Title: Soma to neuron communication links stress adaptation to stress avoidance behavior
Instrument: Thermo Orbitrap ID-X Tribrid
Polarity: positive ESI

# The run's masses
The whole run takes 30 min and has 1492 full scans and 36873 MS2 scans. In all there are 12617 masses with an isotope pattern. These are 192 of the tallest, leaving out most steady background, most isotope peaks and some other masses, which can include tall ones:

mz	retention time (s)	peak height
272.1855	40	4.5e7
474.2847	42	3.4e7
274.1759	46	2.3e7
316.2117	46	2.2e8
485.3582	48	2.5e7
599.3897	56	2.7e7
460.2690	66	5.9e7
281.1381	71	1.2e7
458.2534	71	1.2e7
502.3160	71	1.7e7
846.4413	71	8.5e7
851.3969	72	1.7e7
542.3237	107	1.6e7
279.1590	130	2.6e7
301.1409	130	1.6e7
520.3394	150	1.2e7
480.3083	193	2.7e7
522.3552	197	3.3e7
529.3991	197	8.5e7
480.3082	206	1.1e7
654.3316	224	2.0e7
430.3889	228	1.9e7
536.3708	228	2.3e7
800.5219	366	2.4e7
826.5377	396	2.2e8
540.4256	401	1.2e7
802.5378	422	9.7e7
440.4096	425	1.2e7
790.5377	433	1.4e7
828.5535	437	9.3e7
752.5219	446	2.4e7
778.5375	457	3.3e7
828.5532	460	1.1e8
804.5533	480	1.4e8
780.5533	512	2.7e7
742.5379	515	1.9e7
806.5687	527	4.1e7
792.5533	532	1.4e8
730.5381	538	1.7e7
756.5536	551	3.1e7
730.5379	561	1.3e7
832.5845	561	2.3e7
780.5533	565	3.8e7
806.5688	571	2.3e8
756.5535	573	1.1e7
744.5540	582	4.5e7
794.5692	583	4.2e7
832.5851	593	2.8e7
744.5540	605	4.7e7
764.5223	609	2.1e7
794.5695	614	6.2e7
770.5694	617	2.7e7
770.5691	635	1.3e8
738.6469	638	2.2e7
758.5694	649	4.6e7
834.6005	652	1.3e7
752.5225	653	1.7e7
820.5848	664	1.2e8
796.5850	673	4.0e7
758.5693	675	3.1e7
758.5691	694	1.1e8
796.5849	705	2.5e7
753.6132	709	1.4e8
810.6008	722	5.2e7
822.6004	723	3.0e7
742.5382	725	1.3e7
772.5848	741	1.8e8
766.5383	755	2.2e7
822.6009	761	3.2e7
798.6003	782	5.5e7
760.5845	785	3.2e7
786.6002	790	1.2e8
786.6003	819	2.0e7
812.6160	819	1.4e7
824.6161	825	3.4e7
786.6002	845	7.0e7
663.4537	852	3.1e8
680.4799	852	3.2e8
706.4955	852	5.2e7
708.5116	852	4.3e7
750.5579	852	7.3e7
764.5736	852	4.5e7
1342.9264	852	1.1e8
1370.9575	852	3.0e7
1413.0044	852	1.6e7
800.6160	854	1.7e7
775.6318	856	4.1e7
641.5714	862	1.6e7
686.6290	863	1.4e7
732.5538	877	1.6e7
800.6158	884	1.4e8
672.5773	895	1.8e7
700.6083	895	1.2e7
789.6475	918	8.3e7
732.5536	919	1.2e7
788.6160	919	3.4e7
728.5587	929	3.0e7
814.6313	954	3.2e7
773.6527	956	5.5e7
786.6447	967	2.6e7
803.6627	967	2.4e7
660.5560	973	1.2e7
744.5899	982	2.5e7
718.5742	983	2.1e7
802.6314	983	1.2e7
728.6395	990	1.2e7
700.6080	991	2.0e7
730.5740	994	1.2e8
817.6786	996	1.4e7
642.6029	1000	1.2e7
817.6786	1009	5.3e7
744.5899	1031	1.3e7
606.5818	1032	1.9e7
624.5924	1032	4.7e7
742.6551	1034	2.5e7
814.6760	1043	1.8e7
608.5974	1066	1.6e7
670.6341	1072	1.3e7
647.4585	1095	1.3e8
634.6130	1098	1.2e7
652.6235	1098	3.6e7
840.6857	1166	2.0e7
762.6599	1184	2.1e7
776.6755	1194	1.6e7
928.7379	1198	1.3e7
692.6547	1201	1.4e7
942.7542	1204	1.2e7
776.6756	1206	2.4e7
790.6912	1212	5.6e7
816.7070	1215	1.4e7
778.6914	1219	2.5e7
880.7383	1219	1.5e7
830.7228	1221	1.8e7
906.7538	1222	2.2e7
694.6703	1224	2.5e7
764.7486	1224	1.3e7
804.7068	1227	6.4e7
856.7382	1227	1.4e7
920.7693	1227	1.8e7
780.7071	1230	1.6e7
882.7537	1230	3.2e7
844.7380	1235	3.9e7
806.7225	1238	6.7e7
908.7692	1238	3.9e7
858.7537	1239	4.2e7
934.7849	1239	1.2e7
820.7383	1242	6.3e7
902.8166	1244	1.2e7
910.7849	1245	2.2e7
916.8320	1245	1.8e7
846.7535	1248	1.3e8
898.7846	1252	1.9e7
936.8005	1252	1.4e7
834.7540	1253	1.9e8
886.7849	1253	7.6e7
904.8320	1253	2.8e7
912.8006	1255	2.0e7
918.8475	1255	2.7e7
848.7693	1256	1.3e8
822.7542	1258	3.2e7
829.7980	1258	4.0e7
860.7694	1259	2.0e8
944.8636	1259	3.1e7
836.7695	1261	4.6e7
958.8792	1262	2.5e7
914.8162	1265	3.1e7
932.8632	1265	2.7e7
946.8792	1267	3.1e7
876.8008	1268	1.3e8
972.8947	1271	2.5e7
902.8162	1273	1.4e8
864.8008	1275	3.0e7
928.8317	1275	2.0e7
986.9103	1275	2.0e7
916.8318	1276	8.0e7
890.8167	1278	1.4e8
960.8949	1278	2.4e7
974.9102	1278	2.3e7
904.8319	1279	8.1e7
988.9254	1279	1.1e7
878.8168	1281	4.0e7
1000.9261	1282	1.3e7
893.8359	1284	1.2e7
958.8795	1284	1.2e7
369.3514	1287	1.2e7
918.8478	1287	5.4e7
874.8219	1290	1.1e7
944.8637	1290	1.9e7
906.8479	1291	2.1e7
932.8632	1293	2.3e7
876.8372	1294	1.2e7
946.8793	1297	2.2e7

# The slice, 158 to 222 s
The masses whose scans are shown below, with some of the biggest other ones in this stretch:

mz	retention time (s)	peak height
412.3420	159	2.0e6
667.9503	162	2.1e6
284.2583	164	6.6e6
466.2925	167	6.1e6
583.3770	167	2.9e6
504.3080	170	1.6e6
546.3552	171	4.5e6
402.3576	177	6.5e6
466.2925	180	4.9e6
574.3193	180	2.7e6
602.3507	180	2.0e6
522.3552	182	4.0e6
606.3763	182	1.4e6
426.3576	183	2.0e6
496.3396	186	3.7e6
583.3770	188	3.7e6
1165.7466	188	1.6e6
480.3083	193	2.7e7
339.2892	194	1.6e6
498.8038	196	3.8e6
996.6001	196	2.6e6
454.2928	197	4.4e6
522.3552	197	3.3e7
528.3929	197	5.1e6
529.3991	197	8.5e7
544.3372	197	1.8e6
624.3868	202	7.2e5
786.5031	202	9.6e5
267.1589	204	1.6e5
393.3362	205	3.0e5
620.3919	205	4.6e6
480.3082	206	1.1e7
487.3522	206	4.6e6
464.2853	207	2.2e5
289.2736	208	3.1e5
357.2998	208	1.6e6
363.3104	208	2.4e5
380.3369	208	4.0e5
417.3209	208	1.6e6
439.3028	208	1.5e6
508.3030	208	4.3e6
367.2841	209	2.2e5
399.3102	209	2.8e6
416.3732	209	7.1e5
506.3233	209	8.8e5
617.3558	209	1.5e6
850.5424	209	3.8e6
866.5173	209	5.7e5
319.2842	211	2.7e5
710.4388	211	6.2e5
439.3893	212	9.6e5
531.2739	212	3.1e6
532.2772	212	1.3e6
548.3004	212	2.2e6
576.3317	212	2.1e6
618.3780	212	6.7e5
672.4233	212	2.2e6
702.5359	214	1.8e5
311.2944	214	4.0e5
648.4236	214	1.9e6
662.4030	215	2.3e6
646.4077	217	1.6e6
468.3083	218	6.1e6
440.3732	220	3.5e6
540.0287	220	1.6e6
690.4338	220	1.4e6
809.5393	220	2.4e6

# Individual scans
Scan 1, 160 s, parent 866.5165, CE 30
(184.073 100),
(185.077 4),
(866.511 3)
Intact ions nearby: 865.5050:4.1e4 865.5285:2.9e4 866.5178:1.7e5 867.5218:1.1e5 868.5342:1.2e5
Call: Best ion formula, uncertain: C46H77NO12P+.
Assigned peaks:
  184.073 = C5H15NO4P+
  866.511 = C46H77NO12P+ (precursor)
Candidates for C46H76NO12P [M+H]+, with the chance of each:
  CCC=CCC(O)C=CC=CC=CC=CC(O)C(O)CCCC(=O)OCC(COP(=O)([O-])OCC[N+](C)(C)C)OC(=O)CCCCCCCCc1oc(CCC)c(C)c1C, p=0.22
  CCC=CCC(O)C=CC=CC=CC=CC(O)C(O)CCCC(=O)OC(COC(=O)CCCCCCCCc1oc(CCC)c(C)c1C)COP(=O)([O-])OCC[N+](C)(C)C, p=0.20
  something else, p=0.58

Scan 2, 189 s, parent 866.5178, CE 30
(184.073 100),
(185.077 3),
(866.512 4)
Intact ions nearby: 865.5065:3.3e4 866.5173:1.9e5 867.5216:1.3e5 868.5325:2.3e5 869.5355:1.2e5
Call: Best ion formula, uncertain: C46H77NO12P+.
Assigned peaks:
  184.073 = C5H15NO4P+
  866.512 = C46H77NO12P+ (precursor)
Candidates for C46H76NO12P [M+H]+, with the chance of each:
  CCC=CCC(O)C=CC=CC=CC=CC(O)C(O)CCCC(=O)OCC(COP(=O)([O-])OCC[N+](C)(C)C)OC(=O)CCCCCCCCc1oc(CCC)c(C)c1C, p=0.22
  CCC=CCC(O)C=CC=CC=CC=CC(O)C(O)CCCC(=O)OC(COC(=O)CCCCCCCCc1oc(CCC)c(C)c1C)COP(=O)([O-])OCC[N+](C)(C)C, p=0.20
  something else, p=0.58

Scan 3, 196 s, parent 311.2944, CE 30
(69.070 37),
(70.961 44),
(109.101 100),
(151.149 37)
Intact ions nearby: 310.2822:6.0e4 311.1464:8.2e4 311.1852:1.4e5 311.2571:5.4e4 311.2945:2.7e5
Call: Composition C20H39O2+; not identified further.
Assigned peaks:
  69.070 = C5H9+
  109.101 = C8H13+
Candidates for C20H38O2 [M+H]+, with the chance of each:
  2-[(9Z,12Z)-octadeca-9,12-dienoxy]ethanol, CCCCCC=CCC=CCCCCCCCCOCCO, p=0.28
  Cyclopropaneoctanoic acid, 2-octyl-, methyl ester, (1R,2S)-, CCCCCCCCC1CC1CCCCCCCC(=O)OC, p=0.10
  something else, p=0.62

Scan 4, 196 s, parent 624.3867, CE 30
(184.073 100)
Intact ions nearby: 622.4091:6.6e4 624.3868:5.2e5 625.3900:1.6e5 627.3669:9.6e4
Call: Composition C30H59NO10P+; not identified further. Class: Glycerophospholipids.
Assigned peaks:
  184.073 = C5H15NO4P+

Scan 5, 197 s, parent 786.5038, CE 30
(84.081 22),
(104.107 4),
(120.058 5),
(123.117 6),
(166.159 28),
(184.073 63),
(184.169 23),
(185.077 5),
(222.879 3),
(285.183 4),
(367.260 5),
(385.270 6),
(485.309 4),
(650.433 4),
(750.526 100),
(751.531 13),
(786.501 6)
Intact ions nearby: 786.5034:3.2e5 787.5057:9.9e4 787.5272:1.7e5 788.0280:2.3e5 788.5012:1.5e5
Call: Level 4: C45H73NO8P+.
Assigned peaks:
  84.081 = C5H10N+
  123.117 = C9H15+
  166.159 = C11H20N+
  184.073 = C5H15NO4P+
  184.169 = C11H22NO+
  367.260 = C18H40O5P+
  385.270 = C18H42O6P+
  786.501 = C45H73NO8P+ (precursor)

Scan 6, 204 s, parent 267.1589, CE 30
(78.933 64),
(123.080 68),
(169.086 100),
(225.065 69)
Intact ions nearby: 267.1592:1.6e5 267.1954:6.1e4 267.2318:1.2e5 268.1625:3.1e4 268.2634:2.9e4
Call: Composition C15H23O4+; not identified further.
Assigned peaks:
  123.080 = C8H11O+
  169.086 = C9H13O3+ loss of C6H10O

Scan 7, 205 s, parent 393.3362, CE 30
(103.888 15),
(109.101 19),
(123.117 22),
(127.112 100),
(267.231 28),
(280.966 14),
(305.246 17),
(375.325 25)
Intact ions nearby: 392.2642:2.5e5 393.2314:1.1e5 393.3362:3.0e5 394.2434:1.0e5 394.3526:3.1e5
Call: Best ion formula, uncertain: C25H45O3+.
Assigned peaks:
  109.101 = C8H13+
  123.117 = C9H15+
  127.112 = C8H15O+
  267.231 = C17H31O2+
  305.246 = C20H33O2+ loss of C5H12O
  375.325 = C25H43O2+ loss of H2O

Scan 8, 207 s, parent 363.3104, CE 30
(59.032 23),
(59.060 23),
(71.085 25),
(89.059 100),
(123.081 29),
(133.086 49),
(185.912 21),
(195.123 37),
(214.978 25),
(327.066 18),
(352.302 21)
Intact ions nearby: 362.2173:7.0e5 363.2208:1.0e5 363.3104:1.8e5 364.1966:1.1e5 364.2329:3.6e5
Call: Likely 3,6,9,12-Tetraoxatetracosan-1-ol, CCCCCCCCCCCCOCCOCCOCCOCCO or a close isomer (C20H42O5, [M+H]+). Class: Organooxygen compounds.
Assigned peaks:
  71.085 = C5H11+
  123.081 = C8H11O+
Candidates for C20H42O5 [M+H]+, with the chance of each:
  3,6,9,12-Tetraoxatetracosan-1-ol, CCCCCCCCCCCCOCCOCCOCCOCCO, p=0.20
  something else, p=0.80

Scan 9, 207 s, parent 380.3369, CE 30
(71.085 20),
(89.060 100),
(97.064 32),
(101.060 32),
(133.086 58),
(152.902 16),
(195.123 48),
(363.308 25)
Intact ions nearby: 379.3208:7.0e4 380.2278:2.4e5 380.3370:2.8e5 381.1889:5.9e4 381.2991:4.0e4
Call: Elutes with scan 8, and the two masses fit one molecule, C20H42O5, as [M+H]+ there and [M+NH4]+ here. So this ion is probably C20H46NO5+.
Assigned peaks:
  71.085 = C5H11+
  97.064 = C6H9O+
  101.060 = C5H9O2+
  195.123 = C8H19O5+

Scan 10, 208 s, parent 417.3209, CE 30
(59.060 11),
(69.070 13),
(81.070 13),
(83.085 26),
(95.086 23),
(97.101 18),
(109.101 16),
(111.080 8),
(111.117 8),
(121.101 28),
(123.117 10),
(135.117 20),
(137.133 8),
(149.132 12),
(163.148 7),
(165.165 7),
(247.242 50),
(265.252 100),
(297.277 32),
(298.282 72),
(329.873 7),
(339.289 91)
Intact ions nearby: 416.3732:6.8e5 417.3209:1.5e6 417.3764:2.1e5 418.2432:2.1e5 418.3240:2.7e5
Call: Likely formula C23H44O6 ([M+H]+, ion C23H45O6+).
Assigned peaks:
  69.070 = C5H9+
  81.070 = C6H9+
  83.085 = C6H11+
  95.086 = C7H11+
  97.101 = C7H13+
  109.101 = C8H13+
  111.080 = C7H11O+
  111.117 = C8H15+
  121.101 = C9H13+
  123.117 = C9H15+
  135.117 = C10H15+
  137.133 = C10H17+
  149.132 = C11H17+
  163.148 = C12H19+
  265.252 = C18H33O+
  339.289 = C21H39O3+ loss of C2H6O3

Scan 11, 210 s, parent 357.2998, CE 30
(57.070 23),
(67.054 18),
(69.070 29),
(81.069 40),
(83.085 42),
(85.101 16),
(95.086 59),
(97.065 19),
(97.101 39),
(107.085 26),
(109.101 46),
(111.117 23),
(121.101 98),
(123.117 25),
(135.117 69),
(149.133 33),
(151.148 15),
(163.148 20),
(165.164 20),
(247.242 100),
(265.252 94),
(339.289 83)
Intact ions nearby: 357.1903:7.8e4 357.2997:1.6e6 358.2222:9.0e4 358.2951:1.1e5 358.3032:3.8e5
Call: Lipid MG 18:1 (C21H40O4, [M+H]+), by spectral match.
Assigned peaks:
  57.070 = C4H9+
  67.054 = C5H7+
  69.070 = C5H9+
  81.069 = C6H9+
  83.085 = C6H11+
  85.101 = C6H13+
  95.086 = C7H11+
  97.065 = C6H9O+
  97.101 = C7H13+
  107.085 = C8H11+
  109.101 = C8H13+
  111.117 = C8H15+
  121.101 = C9H13+
  123.117 = C9H15+
  135.117 = C10H15+
  149.133 = C11H17+
  151.148 = C11H19+
  163.148 = C12H19+
  165.164 = C12H21+
  247.242 = C18H31+
  265.252 = C18H33O+ loss of C3H8O3
  339.289 = C21H39O3+ loss of H2O

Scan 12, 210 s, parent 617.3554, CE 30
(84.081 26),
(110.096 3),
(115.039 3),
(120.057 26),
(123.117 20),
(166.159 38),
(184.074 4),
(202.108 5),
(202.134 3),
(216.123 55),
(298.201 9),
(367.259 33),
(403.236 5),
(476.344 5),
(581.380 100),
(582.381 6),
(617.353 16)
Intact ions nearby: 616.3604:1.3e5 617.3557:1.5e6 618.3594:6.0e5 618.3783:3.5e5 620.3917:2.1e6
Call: Fragments with one fitting formula: 166.159 C11H20N+, 123.117 C9H15+, 84.081 C5H10N+. Often a marker: 84.081 (lysine or pipecolate immonium); isomers are possible.

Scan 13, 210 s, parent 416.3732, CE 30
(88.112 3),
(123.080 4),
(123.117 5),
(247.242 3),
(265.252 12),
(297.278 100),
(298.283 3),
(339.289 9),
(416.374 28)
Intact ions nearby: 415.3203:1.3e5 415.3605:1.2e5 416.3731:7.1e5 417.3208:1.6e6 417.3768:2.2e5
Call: Best ion formula, uncertain: C24H50NO4+. This ion alone may not settle the call.
Assigned peaks:
  123.117 = C9H15+
  297.278 = C19H37O2+
  339.289 = C21H39O3+
  416.374 = C24H50NO4+ (precursor)

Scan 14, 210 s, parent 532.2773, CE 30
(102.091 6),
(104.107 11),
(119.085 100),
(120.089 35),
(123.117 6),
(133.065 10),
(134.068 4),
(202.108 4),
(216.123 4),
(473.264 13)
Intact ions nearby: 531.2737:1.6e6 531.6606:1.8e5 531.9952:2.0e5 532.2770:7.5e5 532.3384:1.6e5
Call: Fragments with one fitting formula: 123.117 C9H15+, 119.085 C9H11+, 104.107 C5H14NO+, 102.091 C5H12NO+. The spectrum may be mixed.

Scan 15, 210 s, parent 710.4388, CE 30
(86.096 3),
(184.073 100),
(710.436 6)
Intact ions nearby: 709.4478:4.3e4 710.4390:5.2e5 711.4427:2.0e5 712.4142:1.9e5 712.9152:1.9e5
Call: A weak lead: PS O-32:6, C38H64NO9P, [M+H]+. A better scan would help confirm this.
Assigned peaks:
  184.073 = C5H15NO4P+
  710.436 = C38H65NO9P+ (precursor)

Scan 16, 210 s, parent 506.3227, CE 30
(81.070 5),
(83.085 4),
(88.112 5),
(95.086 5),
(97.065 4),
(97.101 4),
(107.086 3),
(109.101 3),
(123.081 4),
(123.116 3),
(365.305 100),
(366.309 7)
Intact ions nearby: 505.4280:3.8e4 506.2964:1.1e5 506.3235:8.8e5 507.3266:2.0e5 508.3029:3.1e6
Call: [M+H]+ of LPE 20:2, C25H48NO7P (rule-based lipid annotation).
Assigned peaks:
  81.070 = C6H9+
  83.085 = C6H11+
  88.112 = C5H14N+
  95.086 = C7H11+
  365.305 = C23H41O3+

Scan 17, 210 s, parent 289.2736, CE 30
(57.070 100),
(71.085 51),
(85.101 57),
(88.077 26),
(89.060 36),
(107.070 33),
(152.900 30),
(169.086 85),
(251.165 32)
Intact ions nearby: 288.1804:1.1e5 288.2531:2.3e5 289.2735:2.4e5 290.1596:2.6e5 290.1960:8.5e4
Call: Likely formula C17H36O3 ([M+H]+, ion C17H37O3+). The spectrum may be mixed.
Assigned peaks:
  57.070 = C4H9+
  71.085 = C5H11+
  85.101 = C6H13+
  107.070 = C4H11O3+

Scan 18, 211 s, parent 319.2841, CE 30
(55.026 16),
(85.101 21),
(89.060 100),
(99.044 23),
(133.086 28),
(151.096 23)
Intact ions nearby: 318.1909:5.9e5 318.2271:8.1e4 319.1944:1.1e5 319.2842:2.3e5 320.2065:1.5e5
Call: Likely Triethylene Glycol Monododecyl Ether, CCCCCCCCCCCCOCCOCCOCCO or a close isomer (C18H38O4, [M+H]+). Class: Organooxygen compounds.
Assigned peaks:
  85.101 = C6H13+
  99.044 = C5H7O2+
  151.096 = C6H15O4+

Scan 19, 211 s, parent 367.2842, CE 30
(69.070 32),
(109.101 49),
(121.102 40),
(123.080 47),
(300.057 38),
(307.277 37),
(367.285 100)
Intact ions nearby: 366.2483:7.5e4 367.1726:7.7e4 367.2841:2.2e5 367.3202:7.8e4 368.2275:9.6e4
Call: Best ion formula, uncertain: C22H39O4+. The spectrum may be mixed.
Assigned peaks:
  69.070 = C5H9+
  109.101 = C8H13+
  121.102 = C9H13+
  123.080 = C8H11O+
  367.285 = C22H39O4+ (precursor)
Candidates for C22H38O4 [M+H]+, with the chance of each:
  CCC=CC(CC)CC(C)CC1(CC)C=C(CC)C(CC(=O)OC)OO1, p=0.13
  CCC=CC(CC)CC(=CC(O)(CC)CC(O)(C=CC(=O)O)CC)CC, p=0.04
  something else, p=0.83

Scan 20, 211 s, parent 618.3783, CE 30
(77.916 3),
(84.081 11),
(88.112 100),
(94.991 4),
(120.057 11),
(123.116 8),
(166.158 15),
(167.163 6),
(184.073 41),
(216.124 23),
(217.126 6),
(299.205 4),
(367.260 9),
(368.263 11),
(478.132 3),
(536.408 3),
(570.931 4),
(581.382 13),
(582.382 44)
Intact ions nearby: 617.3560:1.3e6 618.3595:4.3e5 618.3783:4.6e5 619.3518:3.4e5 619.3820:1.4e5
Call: A weak lead: PE 26:3;O, C31H56NO9P, [M+H]+. A better scan would help confirm this. The spectrum may be mixed.
Assigned peaks:
  84.081 = C5H10N+
  88.112 = C5H14N+
  123.116 = C9H15+
  166.158 = C11H20N+
  184.073 = C5H15NO4P+
  367.260 = C18H40O5P+

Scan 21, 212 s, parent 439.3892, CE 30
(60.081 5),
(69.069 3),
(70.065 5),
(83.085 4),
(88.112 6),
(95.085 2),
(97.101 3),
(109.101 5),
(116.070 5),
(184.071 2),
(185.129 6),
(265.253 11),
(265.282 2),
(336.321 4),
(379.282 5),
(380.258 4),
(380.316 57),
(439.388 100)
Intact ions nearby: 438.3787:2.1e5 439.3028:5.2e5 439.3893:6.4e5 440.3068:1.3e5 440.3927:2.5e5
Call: Composition C26H51N2O3+; not identified further.
Assigned peaks:
  60.081 = C3H10N+
  69.069 = C5H9+
  70.065 = C4H8N+
  83.085 = C6H11+
  88.112 = C5H14N+
  97.101 = C7H13+
  109.101 = C8H13+
  116.070 = C5H10NO2+
  185.129 = C9H17N2O2+
  265.253 = C18H33O+
  380.316 = C23H42NO3+ loss of C3H9N
  439.388 = C26H51N2O3+ (precursor)

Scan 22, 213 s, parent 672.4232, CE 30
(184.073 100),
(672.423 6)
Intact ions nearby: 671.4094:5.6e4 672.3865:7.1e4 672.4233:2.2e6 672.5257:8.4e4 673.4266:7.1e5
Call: Composition C35H63NO9P+; not identified further. Class: Glycerophospholipids.
Assigned peaks:
  184.073 = C5H15NO4P+
  672.423 = C35H63NO9P+ (precursor)

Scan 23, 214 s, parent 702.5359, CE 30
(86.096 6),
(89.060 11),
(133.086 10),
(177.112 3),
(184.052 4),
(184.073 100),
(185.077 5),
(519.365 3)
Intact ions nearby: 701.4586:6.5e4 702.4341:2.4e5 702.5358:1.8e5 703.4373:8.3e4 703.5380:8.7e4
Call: Fragments with one fitting formula: 133.086 C6H13O3+, 89.060 C4H9O2+, 86.096 C5H12N+. The spectrum may be mixed.

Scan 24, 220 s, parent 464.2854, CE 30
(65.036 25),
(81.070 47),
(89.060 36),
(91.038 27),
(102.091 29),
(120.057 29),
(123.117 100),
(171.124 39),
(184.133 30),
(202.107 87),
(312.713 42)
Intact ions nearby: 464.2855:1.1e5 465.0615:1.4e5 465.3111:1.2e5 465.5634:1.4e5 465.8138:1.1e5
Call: Formula candidates: C22H42NO9+ 0.79. If C22H42NO9+: fragment formulas: 202.107 C9H16NO4+, 184.133 C10H18NO2+, 123.117 C9H15+, 89.060 C4H9O2+, 81.070 C6H9+. The spectrum may be mixed.

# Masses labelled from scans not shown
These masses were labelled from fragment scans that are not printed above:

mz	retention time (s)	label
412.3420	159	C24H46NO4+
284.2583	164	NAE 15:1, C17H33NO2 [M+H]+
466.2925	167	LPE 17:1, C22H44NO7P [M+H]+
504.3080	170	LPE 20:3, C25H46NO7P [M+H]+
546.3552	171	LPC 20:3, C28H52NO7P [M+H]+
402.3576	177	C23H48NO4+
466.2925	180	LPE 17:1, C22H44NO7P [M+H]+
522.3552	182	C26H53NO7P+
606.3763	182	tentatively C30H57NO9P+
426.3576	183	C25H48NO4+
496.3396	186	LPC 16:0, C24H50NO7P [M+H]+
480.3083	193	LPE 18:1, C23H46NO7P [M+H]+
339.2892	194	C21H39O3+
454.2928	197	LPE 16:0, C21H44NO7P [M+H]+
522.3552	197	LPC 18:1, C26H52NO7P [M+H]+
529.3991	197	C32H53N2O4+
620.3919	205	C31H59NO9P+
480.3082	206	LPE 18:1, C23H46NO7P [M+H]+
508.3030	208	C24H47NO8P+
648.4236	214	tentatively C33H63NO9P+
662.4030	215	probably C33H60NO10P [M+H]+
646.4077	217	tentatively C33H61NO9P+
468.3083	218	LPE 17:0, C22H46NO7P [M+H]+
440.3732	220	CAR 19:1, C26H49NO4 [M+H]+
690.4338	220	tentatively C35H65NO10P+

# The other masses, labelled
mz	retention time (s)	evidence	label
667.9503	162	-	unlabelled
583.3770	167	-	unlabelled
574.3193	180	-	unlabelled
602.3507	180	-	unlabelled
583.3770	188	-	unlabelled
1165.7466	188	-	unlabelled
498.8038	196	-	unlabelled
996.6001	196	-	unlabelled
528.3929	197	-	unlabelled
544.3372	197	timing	probably [M+Na]+ of the molecule that gives 522.3552 (LPC 18:1)
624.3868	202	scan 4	C30H59NO10P+
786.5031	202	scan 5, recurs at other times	C45H73NO8P+ (perhaps background, or a peak's tail)
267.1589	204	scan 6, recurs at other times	C15H23O4+ (perhaps background, or a peak's tail)
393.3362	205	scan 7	tentatively C25H45O3+
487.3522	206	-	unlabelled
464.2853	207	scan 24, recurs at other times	unlabelled (perhaps background, or a peak's tail)
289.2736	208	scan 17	probably C17H36O3 [M+H]+ (the spectrum may be mixed)
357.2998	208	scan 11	putatively MG 18:1, C21H40O4 [M+H]+
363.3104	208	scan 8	likely 3,6,9,12-Tetraoxatetracosan-1-ol or an isomer, C20H42O5 [M+H]+, usually a lab contaminant
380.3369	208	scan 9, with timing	probably [M+NH4]+ of the molecule that gives 363.3104 (likely 3,6,9,12-Tetraoxatetracosan-1-ol or an isomer), usually a lab contaminant
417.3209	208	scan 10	probably C23H44O6 [M+H]+
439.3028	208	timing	probably [M+Na]+ of the molecule that gives 417.3209 (C23H44O6)
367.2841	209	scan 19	tentatively C22H39O4+ (the spectrum may be mixed)
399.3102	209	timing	probably [M+H-H2O]+ of the molecule that gives 417.3209 (C23H44O6)
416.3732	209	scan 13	tentatively C24H50NO4+
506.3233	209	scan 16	LPE 20:2, C25H48NO7P [M+H]+
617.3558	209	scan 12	unlabelled
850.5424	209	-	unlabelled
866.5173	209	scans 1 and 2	tentatively C46H77NO12P+
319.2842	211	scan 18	likely Triethylene Glycol Monododecyl Ether or an isomer, C18H38O4 [M+H]+, usually a lab contaminant
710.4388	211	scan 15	tentatively PS O-32:6, C38H64NO9P [M+H]+
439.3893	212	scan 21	C26H51N2O3+
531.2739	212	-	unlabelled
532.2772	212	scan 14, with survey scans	probably an isotope peak of 531.2739
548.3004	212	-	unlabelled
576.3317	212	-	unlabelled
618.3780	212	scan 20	tentatively PE 26:3;O, C31H56NO9P [M+H]+ (the spectrum may be mixed)
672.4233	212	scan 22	C35H63NO9P+
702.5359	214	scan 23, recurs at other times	unlabelled (perhaps background, or a peak's tail)
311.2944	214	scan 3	C20H39O2+
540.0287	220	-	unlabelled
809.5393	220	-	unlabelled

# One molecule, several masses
- At 197 s, 2 masses probably come from one molecule, LPC 18:1 (C26H52NO7P): 522.3552 [M+H]+ and 544.3372 [M+Na]+.
- At 208 s, 2 masses probably come from one molecule, likely 3,6,9,12-Tetraoxatetracosan-1-ol or an isomer (C20H42O5), usually a lab contaminant: 363.3104 [M+H]+ and 380.3369 [M+NH4]+.
- At 208 s, 3 masses probably come from one molecule, C23H44O6: 417.3209 [M+H]+, 439.3028 [M+Na]+ and 399.3102 [M+H-H2O]+.